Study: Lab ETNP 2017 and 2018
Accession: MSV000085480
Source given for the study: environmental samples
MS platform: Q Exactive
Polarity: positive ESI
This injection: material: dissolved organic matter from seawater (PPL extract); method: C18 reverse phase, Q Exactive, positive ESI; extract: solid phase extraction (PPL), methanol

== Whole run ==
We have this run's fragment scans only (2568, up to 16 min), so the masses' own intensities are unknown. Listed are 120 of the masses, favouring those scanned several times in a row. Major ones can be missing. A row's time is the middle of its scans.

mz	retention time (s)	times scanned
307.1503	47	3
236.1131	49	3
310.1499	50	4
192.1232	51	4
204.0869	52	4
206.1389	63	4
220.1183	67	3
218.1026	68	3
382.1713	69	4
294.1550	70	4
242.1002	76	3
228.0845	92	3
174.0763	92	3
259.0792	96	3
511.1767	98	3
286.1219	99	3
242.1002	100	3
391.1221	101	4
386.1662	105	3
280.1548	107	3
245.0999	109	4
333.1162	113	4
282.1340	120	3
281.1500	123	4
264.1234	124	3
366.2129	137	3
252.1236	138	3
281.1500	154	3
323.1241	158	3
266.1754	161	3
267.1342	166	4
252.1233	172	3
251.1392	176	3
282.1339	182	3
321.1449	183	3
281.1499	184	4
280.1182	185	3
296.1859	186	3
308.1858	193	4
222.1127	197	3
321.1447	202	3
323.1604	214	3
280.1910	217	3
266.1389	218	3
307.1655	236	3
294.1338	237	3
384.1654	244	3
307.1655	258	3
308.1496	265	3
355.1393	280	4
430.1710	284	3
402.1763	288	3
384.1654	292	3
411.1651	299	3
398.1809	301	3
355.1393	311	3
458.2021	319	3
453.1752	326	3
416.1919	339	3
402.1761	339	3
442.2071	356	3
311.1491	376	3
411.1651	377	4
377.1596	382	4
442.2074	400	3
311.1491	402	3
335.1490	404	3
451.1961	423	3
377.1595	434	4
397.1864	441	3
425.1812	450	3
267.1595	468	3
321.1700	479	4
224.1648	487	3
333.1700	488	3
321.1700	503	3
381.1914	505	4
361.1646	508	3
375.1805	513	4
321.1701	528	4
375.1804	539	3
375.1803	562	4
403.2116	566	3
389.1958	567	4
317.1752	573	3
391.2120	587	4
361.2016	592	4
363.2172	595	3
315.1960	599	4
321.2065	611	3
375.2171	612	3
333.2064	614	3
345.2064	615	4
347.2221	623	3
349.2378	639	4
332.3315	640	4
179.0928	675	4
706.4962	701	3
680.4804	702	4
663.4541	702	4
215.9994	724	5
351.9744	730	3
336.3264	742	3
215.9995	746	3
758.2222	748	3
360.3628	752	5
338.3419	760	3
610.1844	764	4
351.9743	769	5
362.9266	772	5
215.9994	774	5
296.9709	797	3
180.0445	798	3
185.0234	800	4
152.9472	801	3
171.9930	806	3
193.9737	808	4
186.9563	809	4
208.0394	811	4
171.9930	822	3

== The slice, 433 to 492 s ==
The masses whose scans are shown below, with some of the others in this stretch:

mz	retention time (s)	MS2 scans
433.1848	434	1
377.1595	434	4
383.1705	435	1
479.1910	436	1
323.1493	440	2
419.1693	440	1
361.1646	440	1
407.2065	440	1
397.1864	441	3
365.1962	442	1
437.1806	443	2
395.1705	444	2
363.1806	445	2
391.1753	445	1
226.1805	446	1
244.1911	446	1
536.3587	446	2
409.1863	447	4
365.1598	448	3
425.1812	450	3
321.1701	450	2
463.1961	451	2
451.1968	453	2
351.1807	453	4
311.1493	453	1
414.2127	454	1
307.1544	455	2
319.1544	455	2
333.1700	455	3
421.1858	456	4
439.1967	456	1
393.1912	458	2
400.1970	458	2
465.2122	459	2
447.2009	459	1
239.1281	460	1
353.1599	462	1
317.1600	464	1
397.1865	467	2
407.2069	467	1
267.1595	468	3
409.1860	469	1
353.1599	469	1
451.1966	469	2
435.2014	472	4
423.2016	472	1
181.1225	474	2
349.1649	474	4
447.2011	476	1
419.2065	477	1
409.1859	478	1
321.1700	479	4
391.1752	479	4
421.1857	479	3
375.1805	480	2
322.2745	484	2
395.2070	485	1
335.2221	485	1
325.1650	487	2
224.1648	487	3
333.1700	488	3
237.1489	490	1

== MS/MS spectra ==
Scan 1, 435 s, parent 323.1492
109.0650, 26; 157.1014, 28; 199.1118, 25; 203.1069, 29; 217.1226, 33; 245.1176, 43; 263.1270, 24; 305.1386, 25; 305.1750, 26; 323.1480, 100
Likely formula C17H22O6 ([M+H]+, ion C17H23O6+).
Annotated peaks:
- 323.1480 C17H23O6+ (precursor)
- 305.1386 C17H21O5+ (H2O lost)
- 245.1176 C15H17O3+ (C2H6O3 lost)
- 217.1226 C14H17O2+
- 203.1069 C13H15O2+
- 199.1118 C14H15O+
- 157.1014 C12H13+
- 109.0650 C7H9O+

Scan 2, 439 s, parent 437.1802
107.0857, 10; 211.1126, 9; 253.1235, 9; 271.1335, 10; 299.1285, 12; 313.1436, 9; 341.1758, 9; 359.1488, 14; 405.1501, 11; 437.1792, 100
Likely formula C22H28O9 ([M+H]+, ion C22H29O9+).
Annotated peaks:
- 437.1792 C22H29O9+ (precursor)
- 359.1488 C20H23O6+ (C2H6O3 lost)
- 341.1758 C21H25O4+ (CH4O5 lost)
- 313.1436 C19H21O4+
- 299.1285 C18H19O4+
- 271.1335 C17H19O3+
- 253.1235 C17H17O2+
- 211.1126 C15H15O+
- 107.0857 C8H11+

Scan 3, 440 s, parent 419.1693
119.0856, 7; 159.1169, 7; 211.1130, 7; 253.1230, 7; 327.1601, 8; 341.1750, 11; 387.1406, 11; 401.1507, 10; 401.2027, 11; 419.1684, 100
Best ion formula, uncertain: C22H27O8+. A better scan would help confirm this.
Annotated peaks:
- 419.1684 C22H27O8+ (precursor)
- 341.1750 C21H25O4+ (CH2O4 lost)
- 327.1601 C20H23O4+ (C2H4O4 lost)
- 253.1230 C17H17O2+
- 211.1130 C15H15O+
- 159.1169 C12H15+
- 119.0856 C9H11+

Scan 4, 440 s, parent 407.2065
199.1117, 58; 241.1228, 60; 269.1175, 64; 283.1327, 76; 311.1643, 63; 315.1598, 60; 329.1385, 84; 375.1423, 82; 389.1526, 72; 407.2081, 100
Likely formula C22H30O7 ([M+H]+, ion C22H31O7+).
Annotated peaks:
- 407.2081 C22H31O7+ (precursor)
- 329.1385 C19H21O5+
- 315.1598 C19H23O4+ (C3H8O3 lost)
- 311.1643 C20H23O3+
- 241.1228 C16H17O2+
- 199.1117 C14H15O+

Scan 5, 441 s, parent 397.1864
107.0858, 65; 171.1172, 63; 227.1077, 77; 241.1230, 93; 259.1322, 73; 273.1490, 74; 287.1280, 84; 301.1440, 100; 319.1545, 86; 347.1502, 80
Likely formula C20H28O8 ([M+H]+, ion C20H29O8+).
Annotated peaks:
- 347.1502 C19H23O6+
- 319.1545 C18H23O5+ (C2H6O3 lost)
- 301.1440 C18H21O4+
- 287.1280 C17H19O4+
- 273.1490 C17H21O3+
- 171.1172 C13H15+
- 107.0858 C8H11+

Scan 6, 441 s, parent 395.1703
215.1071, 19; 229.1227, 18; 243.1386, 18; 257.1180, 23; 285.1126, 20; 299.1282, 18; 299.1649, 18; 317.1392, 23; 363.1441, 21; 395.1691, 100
Composition C20H27O8+; not identified further.
Annotated peaks:
- 395.1691 C20H27O8+ (precursor)
- 363.1441 C19H23O7+ (CH4O lost)
- 317.1392 C18H21O5+ (C2H6O3 lost)
- 299.1649 C19H23O3+ (CH4O5 lost)
- 299.1282 C18H19O4+
- 285.1126 C17H17O4+
- 257.1180 C16H17O3+
- 243.1386 C16H19O2+
- 229.1227 C15H17O2+
- 215.1071 C14H15O2+

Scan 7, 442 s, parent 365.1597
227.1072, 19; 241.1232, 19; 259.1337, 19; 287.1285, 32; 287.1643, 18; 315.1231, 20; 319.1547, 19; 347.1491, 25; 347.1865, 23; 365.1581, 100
Likely formula C19H24O7 ([M+H]+, ion C19H25O7+).
Annotated peaks:
- 365.1581 C19H25O7+ (precursor)
- 347.1491 C19H23O6+ (H2O lost)
- 319.1547 C18H23O5+ (CH2O2 lost)
- 315.1231 C18H19O5+
- 287.1643 C18H23O3+ (CH2O4 lost)
- 287.1285 C17H19O4+ (C2H6O3 lost)
- 259.1337 C16H19O3+
- 241.1232 C16H17O2+
- 227.1072 C15H15O2+

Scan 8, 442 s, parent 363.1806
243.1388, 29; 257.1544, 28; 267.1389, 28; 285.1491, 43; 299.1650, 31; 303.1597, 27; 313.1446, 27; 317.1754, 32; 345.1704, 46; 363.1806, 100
Likely formula C20H26O6 ([M+H]+, ion C20H27O6+).
Annotated peaks:
- 363.1806 C20H27O6+ (precursor)
- 345.1704 C20H25O5+ (H2O lost)
- 317.1754 C19H25O4+ (CH2O2 lost)
- 313.1446 C19H21O4+
- 303.1597 C18H23O4+ (C2H4O2 lost)
- 299.1650 C19H23O3+ (CH2O2 + H2O lost)
- 285.1491 C18H21O3+ (C2H6O3 lost)
- 267.1389 C18H19O2+
- 257.1544 C17H21O2+
- 243.1388 C16H19O2+

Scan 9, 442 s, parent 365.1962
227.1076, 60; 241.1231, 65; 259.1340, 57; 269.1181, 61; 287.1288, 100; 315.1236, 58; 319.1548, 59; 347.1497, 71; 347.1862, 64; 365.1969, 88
Likely formula C20H28O6 ([M+H]+, ion C20H29O6+).
Annotated peaks:
- 365.1969 C20H29O6+ (precursor)
- 347.1862 C20H27O5+ (H2O lost)
- 319.1548 C18H23O5+ (C2H6O lost)
- 287.1288 C17H19O4+
- 269.1181 C17H17O3+
- 259.1340 C16H19O3+

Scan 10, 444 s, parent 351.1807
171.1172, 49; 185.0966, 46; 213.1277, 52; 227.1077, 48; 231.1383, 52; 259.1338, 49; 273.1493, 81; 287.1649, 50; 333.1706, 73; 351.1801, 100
Likely formula C19H26O6 ([M+H]+, ion C19H27O6+).
Annotated peaks:
- 351.1801 C19H27O6+ (precursor)
- 333.1706 C19H25O5+ (H2O lost)
- 287.1649 C18H23O3+ (CH2O2 + H2O lost)
- 273.1493 C17H21O3+ (C2H6O3 lost)
- 259.1338 C16H19O3+ (C3H8O3 lost)
- 231.1383 C15H19O2+
- 213.1277 C15H17O+
- 185.0966 C13H13O+
- 171.1172 C13H15+

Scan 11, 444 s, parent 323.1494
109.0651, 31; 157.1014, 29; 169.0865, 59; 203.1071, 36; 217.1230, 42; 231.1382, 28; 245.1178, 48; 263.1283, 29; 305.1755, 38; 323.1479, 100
Likely formula C17H22O6 ([M+H]+, ion C17H23O6+).
Annotated peaks:
- 323.1479 C17H23O6+ (precursor)
- 263.1283 C15H19O4+ (C2H4O2 lost)
- 245.1178 C15H17O3+ (C2H6O3 lost)
- 231.1382 C15H19O2+ (C2H4O4 lost)
- 217.1230 C14H17O2+
- 203.1071 C13H15O2+
- 169.0865 C9H13O3+
- 157.1014 C12H13+
- 109.0651 C7H9O+

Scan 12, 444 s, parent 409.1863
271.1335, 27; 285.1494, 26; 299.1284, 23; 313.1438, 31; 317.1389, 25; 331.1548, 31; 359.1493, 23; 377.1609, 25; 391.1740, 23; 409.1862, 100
Likely formula C21H28O8 ([M+H]+, ion C21H29O8+).
Annotated peaks:
- 409.1862 C21H29O8+ (precursor)
- 377.1609 C20H25O7+ (CH4O lost)
- 359.1493 C20H23O6+
- 331.1548 C19H23O5+ (C2H6O3 lost)
- 317.1389 C18H21O5+ (C3H8O3 lost)
- 313.1438 C19H21O4+
- 299.1284 C18H19O4+
- 285.1494 C18H21O3+
- 271.1335 C17H19O3+

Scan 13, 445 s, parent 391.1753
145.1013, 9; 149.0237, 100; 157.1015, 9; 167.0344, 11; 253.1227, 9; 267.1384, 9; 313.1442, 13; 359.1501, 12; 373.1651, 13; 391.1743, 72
Composition C21H27O7+; not identified further.
Annotated peaks:
- 391.1743 C21H27O7+ (precursor)
- 373.1651 C21H25O6+ (H2O lost)
- 359.1501 C20H23O6+ (CH4O lost)
- 313.1442 C19H21O4+ (C2H6O3 lost)
- 267.1384 C18H19O2+
- 253.1227 C17H17O2+
- 167.0344 C8H7O4+
- 157.1015 C12H13+
- 149.0237 C8H5O3+
- 145.1013 C11H13+

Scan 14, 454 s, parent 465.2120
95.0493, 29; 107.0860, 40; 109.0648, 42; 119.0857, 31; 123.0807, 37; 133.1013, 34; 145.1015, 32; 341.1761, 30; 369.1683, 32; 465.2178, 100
Likely formula C24H32O9 ([M+H]+, ion C24H33O9+).
Annotated peaks:
- 465.2178 C24H33O9+ (precursor)
- 341.1761 C21H25O4+
- 145.1015 C11H13+
- 133.1013 C10H13+
- 123.0807 C8H11O+
- 119.0857 C9H11+
- 109.0648 C7H9O+
- 107.0860 C8H11+
- 95.0493 C6H7O+

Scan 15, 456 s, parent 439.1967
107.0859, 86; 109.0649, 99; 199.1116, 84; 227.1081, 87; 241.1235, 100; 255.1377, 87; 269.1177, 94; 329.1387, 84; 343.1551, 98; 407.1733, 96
Best ion formula, uncertain: C22H31O9+.
Annotated peaks:
- 343.1551 C20H23O5+
- 329.1387 C19H21O5+
- 255.1377 C17H19O2+
- 241.1235 C16H17O2+
- 199.1116 C14H15O+
- 109.0649 C7H9O+
- 107.0859 C8H11+

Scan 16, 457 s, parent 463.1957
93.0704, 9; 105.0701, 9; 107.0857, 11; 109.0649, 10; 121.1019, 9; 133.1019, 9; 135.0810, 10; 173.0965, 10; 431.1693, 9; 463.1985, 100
Best ion formula, uncertain: C24H31O9+. A better scan would help confirm this.
Annotated peaks:
- 463.1985 C24H31O9+ (precursor)
- 431.1693 C23H27O8+ (CH4O lost)
- 173.0965 C12H13O+
- 135.0810 C9H11O+
- 133.1019 C10H13+
- 121.1019 C9H13+
- 109.0649 C7H9O+
- 107.0857 C8H11+
- 105.0701 C8H9+
- 93.0704 C7H9+

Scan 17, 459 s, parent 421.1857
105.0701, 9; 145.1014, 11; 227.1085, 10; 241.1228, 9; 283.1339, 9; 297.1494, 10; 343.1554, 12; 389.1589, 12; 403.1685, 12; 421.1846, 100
Best ion formula, uncertain: C22H29O8+.
Annotated peaks:
- 421.1846 C22H29O8+ (precursor)
- 389.1589 C21H25O7+ (CH4O lost)
- 343.1554 C20H23O5+ (C2H6O3 lost)
- 297.1494 C19H21O3+
- 283.1339 C18H19O3+
- 241.1228 C16H17O2+
- 145.1014 C11H13+
- 105.0701 C8H9+

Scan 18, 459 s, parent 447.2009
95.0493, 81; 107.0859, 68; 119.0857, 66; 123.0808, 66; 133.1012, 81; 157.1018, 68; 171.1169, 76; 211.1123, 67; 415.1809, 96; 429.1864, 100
Elutes with scan 14, and the two masses fit one molecule, C24H32O9, as [M+H]+ there and [M+H-H2O]+ here. The ion is then C24H31O8+.
Annotated peaks:
- 211.1123 C15H15O+
- 171.1169 C13H15+
- 157.1018 C12H13+
- 133.1012 C10H13+
- 123.0808 C8H11O+
- 119.0857 C9H11+
- 107.0859 C8H11+
- 95.0493 C6H7O+

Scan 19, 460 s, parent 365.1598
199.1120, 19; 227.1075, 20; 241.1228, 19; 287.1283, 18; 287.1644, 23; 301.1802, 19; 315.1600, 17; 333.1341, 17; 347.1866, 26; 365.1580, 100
Composition C19H25O7+; not identified further.
Annotated peaks:
- 365.1580 C19H25O7+ (precursor)
- 333.1341 C18H21O6+ (CH4O lost)
- 287.1644 C18H23O3+ (CH2O4 lost)
- 287.1283 C17H19O4+ (C2H6O3 lost)
- 241.1228 C16H17O2+
- 227.1075 C15H15O2+
- 199.1120 C14H15O+

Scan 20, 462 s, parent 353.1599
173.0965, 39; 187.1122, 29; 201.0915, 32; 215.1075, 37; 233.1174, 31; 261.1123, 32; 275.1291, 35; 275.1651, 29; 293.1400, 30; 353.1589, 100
Likely formula C18H24O7 ([M+H]+, ion C18H25O7+).
Annotated peaks:
- 353.1589 C18H25O7+ (precursor)
- 275.1651 C17H23O3+ (CH2O4 lost)
- 275.1291 C16H19O4+ (C2H6O3 lost)
- 261.1123 C15H17O4+ (C3H8O3 lost)
- 233.1174 C14H17O3+
- 215.1075 C14H15O2+
- 201.0915 C13H13O2+
- 187.1122 C13H15O+
- 173.0965 C12H13O+

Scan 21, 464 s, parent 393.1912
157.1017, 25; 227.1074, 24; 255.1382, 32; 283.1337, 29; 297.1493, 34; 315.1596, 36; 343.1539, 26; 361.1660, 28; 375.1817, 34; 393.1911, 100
Likely formula C21H28O7 ([M+H]+, ion C21H29O7+).
Annotated peaks:
- 393.1911 C21H29O7+ (precursor)
- 375.1817 C21H27O6+ (H2O lost)
- 361.1660 C20H25O6+ (CH4O lost)
- 343.1539 C20H23O5+
- 315.1596 C19H23O4+ (C2H6O3 lost)
- 297.1493 C19H21O3+
- 283.1337 C18H19O3+
- 255.1382 C17H19O2+
- 227.1074 C15H15O2+
- 157.1017 C12H13+

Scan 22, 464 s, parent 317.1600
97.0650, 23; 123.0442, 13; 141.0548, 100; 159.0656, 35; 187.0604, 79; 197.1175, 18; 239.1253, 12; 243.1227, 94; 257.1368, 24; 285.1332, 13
Likely formula C15H24O7 ([M+H]+, ion C15H25O7+).
Annotated peaks:
- 285.1332 C14H21O6+ (CH4O lost)
- 243.1227 C12H19O5+ (C3H6O2 lost)
- 197.1175 C11H17O3+
- 187.0604 C8H11O5+
- 159.0656 C7H11O4+
- 141.0548 C7H9O3+
- 123.0442 C7H7O2+
- 97.0650 C6H9O+

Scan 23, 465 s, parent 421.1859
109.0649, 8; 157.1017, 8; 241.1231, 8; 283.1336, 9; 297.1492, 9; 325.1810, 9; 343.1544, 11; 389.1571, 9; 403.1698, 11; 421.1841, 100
Best ion formula, uncertain: C22H29O8+.
Annotated peaks:
- 421.1841 C22H29O8+ (precursor)
- 343.1544 C20H23O5+ (C2H6O3 lost)
- 325.1810 C21H25O3+ (CH4O5 lost)
- 297.1492 C19H21O3+
- 283.1336 C18H19O3+
- 241.1231 C16H17O2+
- 157.1017 C12H13+
- 109.0649 C7H9O+

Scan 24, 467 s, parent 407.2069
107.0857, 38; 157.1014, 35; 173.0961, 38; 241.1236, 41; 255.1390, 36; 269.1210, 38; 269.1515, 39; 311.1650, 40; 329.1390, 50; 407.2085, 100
Likely formula C22H30O7 ([M+H]+, ion C22H31O7+). Class: Prenol lipids. A better scan would help confirm this.
Annotated peaks:
- 407.2085 C22H31O7+ (precursor)
- 329.1390 C19H21O5+
- 311.1650 C20H23O3+
- 255.1390 C17H19O2+
- 241.1236 C16H17O2+
- 173.0961 C12H13O+
- 157.1014 C12H13+
- 107.0857 C8H11+

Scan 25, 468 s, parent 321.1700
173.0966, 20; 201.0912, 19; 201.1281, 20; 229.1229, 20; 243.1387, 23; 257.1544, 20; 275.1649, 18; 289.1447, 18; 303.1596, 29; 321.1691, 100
Composition C18H25O5+; not identified further.
Annotated peaks:
- 321.1691 C18H25O5+ (precursor)
- 303.1596 C18H23O4+ (H2O lost)
- 289.1447 C17H21O4+ (CH4O lost)
- 275.1649 C17H23O3+ (CH2O2 lost)
- 257.1544 C17H21O2+ (CH2O2 + H2O lost)
- 243.1387 C16H19O2+ (C2H6O3 lost)
- 229.1229 C15H17O2+ (C3H8O3 lost)
- 201.1281 C14H17O+
- 201.0912 C13H13O2+
- 173.0966 C12H13O+

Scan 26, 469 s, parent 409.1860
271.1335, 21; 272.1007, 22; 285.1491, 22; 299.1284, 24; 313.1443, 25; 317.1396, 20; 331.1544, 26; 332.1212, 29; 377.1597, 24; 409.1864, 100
Likely formula C21H28O8 ([M+H]+, ion C21H29O8+).
Annotated peaks:
- 409.1864 C21H29O8+ (precursor)
- 377.1597 C20H25O7+ (CH4O lost)
- 331.1544 C19H23O5+ (C2H6O3 lost)
- 317.1396 C18H21O5+ (C3H8O3 lost)
- 313.1443 C19H21O4+
- 299.1284 C18H19O4+
- 285.1491 C18H21O3+
- 271.1335 C17H19O3+

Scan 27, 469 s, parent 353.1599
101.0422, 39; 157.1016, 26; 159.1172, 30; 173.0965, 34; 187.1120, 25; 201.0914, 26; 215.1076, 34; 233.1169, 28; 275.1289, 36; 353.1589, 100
Likely formula C18H24O7 ([M+H]+, ion C18H25O7+).
Annotated peaks:
- 353.1589 C18H25O7+ (precursor)
- 275.1289 C16H19O4+ (C2H6O3 lost)
- 233.1169 C14H17O3+
- 215.1076 C14H15O2+
- 201.0914 C13H13O2+
- 187.1120 C13H15O+
- 173.0965 C12H13O+
- 159.1172 C12H15+
- 157.1016 C12H13+

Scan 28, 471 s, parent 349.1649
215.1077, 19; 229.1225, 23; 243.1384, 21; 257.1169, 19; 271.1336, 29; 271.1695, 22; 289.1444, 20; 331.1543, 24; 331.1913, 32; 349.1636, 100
Composition C19H25O6+; not identified further.
Annotated peaks:
- 349.1636 C19H25O6+ (precursor)
- 331.1543 C19H23O5+ (H2O lost)
- 289.1444 C17H21O4+ (C2H4O2 lost)
- 271.1695 C18H23O2+ (CH2O4 lost)
- 271.1336 C17H19O3+ (C2H6O3 lost)
- 257.1169 C16H17O3+ (C3H8O3 lost)
- 243.1384 C16H19O2+
- 229.1225 C15H17O2+
- 215.1077 C14H15O2+

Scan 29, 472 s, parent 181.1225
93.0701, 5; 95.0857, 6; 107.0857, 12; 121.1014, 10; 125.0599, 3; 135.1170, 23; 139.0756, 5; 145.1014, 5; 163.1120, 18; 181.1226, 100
Neutral formula C11H16O2 ([M+H]+); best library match Dihydroactinidiolide, SMILES O=C1C=C2C(C)(C)CCCC2(C)O1. Class: Organoheterocyclic compounds / Benzofurans.
Annotated peaks:
- 181.1226 C11H17O2+ (precursor)
- 163.1120 C11H15O+ (H2O lost)
- 145.1014 C11H13+ (2 H2O lost)
- 139.0756 C8H11O2+ (C3H6 lost)
- 135.1170 C10H15+ (CH2O2 lost)
- 125.0599 C7H9O2+ (C4H8 lost)
- 121.1014 C9H13+ (C2H4O2 lost)
- 107.0857 C8H11+ (C3H6O2 lost)
- 95.0857 C7H11+ (C4H6O2 lost)
- 93.0701 C7H9+ (C4H8O2 lost)

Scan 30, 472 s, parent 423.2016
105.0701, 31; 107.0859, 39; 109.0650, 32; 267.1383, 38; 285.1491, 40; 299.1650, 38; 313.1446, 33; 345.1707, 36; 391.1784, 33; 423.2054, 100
Best ion formula, uncertain: C22H31O8+.
Annotated peaks:
- 423.2054 C22H31O8+ (precursor)
- 345.1707 C20H25O5+ (C2H6O3 lost)
- 313.1446 C19H21O4+
- 299.1650 C19H23O3+
- 285.1491 C18H21O3+
- 109.0650 C7H9O+
- 107.0859 C8H11+
- 105.0701 C8H9+

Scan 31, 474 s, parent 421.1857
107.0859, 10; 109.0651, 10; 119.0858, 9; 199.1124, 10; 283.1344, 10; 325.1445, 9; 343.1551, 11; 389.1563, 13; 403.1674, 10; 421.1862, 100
Likely formula C22H28O8 ([M+H]+, ion C22H29O8+).
Annotated peaks:
- 421.1862 C22H29O8+ (precursor)
- 343.1551 C20H23O5+ (C2H6O3 lost)
- 325.1445 C20H21O4+
- 283.1344 C18H19O3+
- 199.1124 C14H15O+
- 119.0858 C9H11+
- 109.0651 C7H9O+
- 107.0859 C8H11+

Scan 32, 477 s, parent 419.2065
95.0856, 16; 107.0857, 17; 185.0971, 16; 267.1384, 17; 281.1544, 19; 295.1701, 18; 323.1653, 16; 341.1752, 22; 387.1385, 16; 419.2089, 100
Composition C23H31O7+; not identified further.
Annotated peaks:
- 419.2089 C23H31O7+ (precursor)
- 341.1752 C21H25O4+ (C2H6O3 lost)
- 323.1653 C21H23O3+
- 295.1701 C20H23O2+
- 281.1544 C19H21O2+
- 267.1384 C18H19O2+
- 185.0971 C13H13O+
- 107.0857 C8H11+
- 95.0856 C7H11+

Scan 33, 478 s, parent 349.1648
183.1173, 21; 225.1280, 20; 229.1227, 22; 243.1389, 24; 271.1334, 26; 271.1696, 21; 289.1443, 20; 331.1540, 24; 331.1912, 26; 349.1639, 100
Composition C19H25O6+; not identified further.
Annotated peaks:
- 349.1639 C19H25O6+ (precursor)
- 331.1540 C19H23O5+ (H2O lost)
- 289.1443 C17H21O4+ (C2H4O2 lost)
- 271.1696 C18H23O2+ (CH2O4 lost)
- 271.1334 C17H19O3+ (C2H6O3 lost)
- 243.1389 C16H19O2+
- 229.1227 C15H17O2+
- 225.1280 C16H17O+
- 183.1173 C14H15+

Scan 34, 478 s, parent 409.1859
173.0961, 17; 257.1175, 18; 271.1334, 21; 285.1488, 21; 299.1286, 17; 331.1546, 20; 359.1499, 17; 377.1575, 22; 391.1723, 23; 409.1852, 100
Likely formula C21H28O8 ([M+H]+, ion C21H29O8+).
Annotated peaks:
- 409.1852 C21H29O8+ (precursor)
- 359.1499 C20H23O6+
- 331.1546 C19H23O5+ (C2H6O3 lost)
- 299.1286 C18H19O4+
- 285.1488 C18H21O3+
- 271.1334 C17H19O3+
- 257.1175 C16H17O3+
- 173.0961 C12H13O+

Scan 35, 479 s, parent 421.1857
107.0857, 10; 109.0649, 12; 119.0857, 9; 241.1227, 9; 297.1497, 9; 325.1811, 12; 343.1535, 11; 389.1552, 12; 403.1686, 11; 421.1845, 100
Best ion formula, uncertain: C22H29O8+.
Annotated peaks:
- 421.1845 C22H29O8+ (precursor)
- 343.1535 C20H23O5+ (C2H6O3 lost)
- 325.1811 C21H25O3+ (CH4O5 lost)
- 297.1497 C19H21O3+
- 241.1227 C16H17O2+
- 119.0857 C9H11+
- 109.0649 C7H9O+
- 107.0857 C8H11+

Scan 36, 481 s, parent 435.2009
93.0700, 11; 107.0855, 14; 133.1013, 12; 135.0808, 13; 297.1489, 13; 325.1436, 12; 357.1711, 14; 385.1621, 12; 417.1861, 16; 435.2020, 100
Likely formula C23H30O8 ([M+H]+, ion C23H31O8+).
Annotated peaks:
- 435.2020 C23H31O8+ (precursor)
- 357.1711 C21H25O5+ (C2H6O3 lost)
- 325.1436 C20H21O4+
- 297.1489 C19H21O3+
- 135.0808 C9H11O+
- 133.1013 C10H13+
- 107.0855 C8H11+
- 93.0700 C7H9+

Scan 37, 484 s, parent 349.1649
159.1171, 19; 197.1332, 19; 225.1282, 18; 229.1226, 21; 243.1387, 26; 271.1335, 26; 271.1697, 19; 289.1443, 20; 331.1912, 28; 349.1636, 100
Composition C19H25O6+; not identified further.
Annotated peaks:
- 349.1636 C19H25O6+ (precursor)
- 289.1443 C17H21O4+ (C2H4O2 lost)
- 271.1697 C18H23O2+ (CH2O4 lost)
- 271.1335 C17H19O3+ (C2H6O3 lost)
- 243.1387 C16H19O2+
- 229.1226 C15H17O2+
- 225.1282 C16H17O+
- 197.1332 C15H17+
- 159.1171 C12H15+

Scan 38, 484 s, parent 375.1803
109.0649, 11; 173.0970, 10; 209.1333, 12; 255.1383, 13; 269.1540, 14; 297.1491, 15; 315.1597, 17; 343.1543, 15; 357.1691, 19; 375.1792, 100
Composition C21H27O6+; not identified further.
Annotated peaks:
- 375.1792 C21H27O6+ (precursor)
- 357.1691 C21H25O5+ (H2O lost)
- 343.1543 C20H23O5+ (CH4O lost)
- 315.1597 C19H23O4+ (C2H4O2 lost)
- 297.1491 C19H21O3+ (C2H6O3 lost)
- 269.1540 C18H21O2+
- 255.1383 C17H19O2+
- 209.1333 C16H17+
- 173.0970 C12H13O+
- 109.0649 C7H9O+

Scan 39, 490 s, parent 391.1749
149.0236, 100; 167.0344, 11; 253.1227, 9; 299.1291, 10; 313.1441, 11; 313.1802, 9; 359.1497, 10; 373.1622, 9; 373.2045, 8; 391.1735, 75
Likely formula C21H26O7 ([M+H]+, ion C21H27O7+).
Annotated peaks:
- 391.1735 C21H27O7+ (precursor)
- 359.1497 C20H23O6+ (CH4O lost)
- 313.1802 C20H25O3+ (CH2O4 lost)
- 313.1441 C19H21O4+ (C2H6O3 lost)
- 299.1291 C18H19O4+ (C3H8O3 lost)
- 253.1227 C17H17O2+
- 167.0344 C8H7O4+
- 149.0236 C8H5O3+

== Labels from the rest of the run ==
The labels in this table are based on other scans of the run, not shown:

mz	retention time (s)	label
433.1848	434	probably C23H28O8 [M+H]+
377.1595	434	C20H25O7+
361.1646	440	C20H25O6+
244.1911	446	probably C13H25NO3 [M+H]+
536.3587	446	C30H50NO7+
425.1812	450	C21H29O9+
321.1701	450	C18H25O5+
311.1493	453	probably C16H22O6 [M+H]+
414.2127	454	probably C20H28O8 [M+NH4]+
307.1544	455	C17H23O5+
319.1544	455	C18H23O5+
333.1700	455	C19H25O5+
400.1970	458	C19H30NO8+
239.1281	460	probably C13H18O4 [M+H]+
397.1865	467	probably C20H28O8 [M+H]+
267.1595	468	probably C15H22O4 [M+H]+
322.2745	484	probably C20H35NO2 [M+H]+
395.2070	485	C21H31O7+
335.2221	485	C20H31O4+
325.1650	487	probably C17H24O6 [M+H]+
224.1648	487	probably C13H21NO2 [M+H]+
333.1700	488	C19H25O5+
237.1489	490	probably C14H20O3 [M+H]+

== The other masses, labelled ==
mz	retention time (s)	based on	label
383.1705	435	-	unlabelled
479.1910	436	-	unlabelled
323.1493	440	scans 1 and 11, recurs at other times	probably C17H22O6 [M+H]+ (perhaps background, or a peak's tail)
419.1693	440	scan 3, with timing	tentatively C22H27O8+, though it may just be [M+Na]+ of the molecule that gives 397.1864 (C20H28O8)
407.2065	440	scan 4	probably C22H30O7 [M+H]+
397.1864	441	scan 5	probably C20H28O8 [M+H]+
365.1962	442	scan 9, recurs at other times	probably C20H28O6 [M+H]+ (perhaps background, or a peak's tail)
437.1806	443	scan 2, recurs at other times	probably C22H28O9 [M+H]+ (perhaps background, or a peak's tail)
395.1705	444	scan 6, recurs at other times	C20H27O8+ (perhaps background, or a peak's tail)
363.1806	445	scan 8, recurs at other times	probably C20H26O6 [M+H]+ (perhaps background, or a peak's tail)
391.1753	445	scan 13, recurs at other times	C21H27O7+ (perhaps background, or a peak's tail)
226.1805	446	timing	probably [M+H-H2O]+ of the molecule that gives 244.1911 (C13H25NO3)
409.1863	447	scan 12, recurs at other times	probably C21H28O8 [M+H]+ (perhaps background, or a peak's tail)
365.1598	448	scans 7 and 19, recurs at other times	probably C19H24O7 [M+H]+ (perhaps background, or a peak's tail)
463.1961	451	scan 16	tentatively C24H31O9+
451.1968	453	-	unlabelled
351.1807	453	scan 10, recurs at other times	probably C19H26O6 [M+H]+ (perhaps background, or a peak's tail)
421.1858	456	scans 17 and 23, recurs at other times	tentatively C22H29O8+ (perhaps background, or a peak's tail)
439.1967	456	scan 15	tentatively C22H31O9+
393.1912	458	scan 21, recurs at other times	probably C21H28O7 [M+H]+ (perhaps background, or a peak's tail)
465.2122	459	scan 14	probably C24H32O9 [M+H]+
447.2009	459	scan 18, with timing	probably [M+H-H2O]+ of the molecule that gives 465.2122 (C24H32O9)
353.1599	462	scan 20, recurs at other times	probably C18H24O7 [M+H]+ (perhaps background, or a peak's tail)
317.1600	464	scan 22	probably C15H24O7 [M+H]+
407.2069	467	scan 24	probably C22H30O7 [M+H]+
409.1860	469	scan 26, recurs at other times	probably C21H28O8 [M+H]+ (perhaps background, or a peak's tail)
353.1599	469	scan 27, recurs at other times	probably C18H24O7 [M+H]+ (perhaps background, or a peak's tail)
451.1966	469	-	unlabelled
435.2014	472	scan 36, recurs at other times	probably C23H30O8 [M+H]+ (perhaps background, or a peak's tail)
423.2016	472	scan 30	tentatively C22H31O8+
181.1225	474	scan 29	putatively Dihydroactinidiolide, C11H16O2 [M+H]+
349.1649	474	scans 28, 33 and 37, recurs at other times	C19H25O6+ (perhaps background, or a peak's tail)
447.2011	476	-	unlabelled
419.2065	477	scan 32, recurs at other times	C23H31O7+ (perhaps background, or a peak's tail)
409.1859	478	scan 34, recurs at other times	probably C21H28O8 [M+H]+ (perhaps background, or a peak's tail)
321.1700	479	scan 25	C18H25O5+
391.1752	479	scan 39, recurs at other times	probably C21H26O7 [M+H]+ (perhaps background, or a peak's tail)
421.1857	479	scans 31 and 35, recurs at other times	probably C22H28O8 [M+H]+ (perhaps background, or a peak's tail)
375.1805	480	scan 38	C21H27O6+

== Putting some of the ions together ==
- At 446 s, 2 masses probably come from one molecule, C13H25NO3: 244.1911 [M+H]+ and 226.1805 [M+H-H2O]+.
- At 459 s, 2 masses probably come from one molecule, C24H32O9: 465.2122 [M+H]+ and 447.2009 [M+H-H2O]+.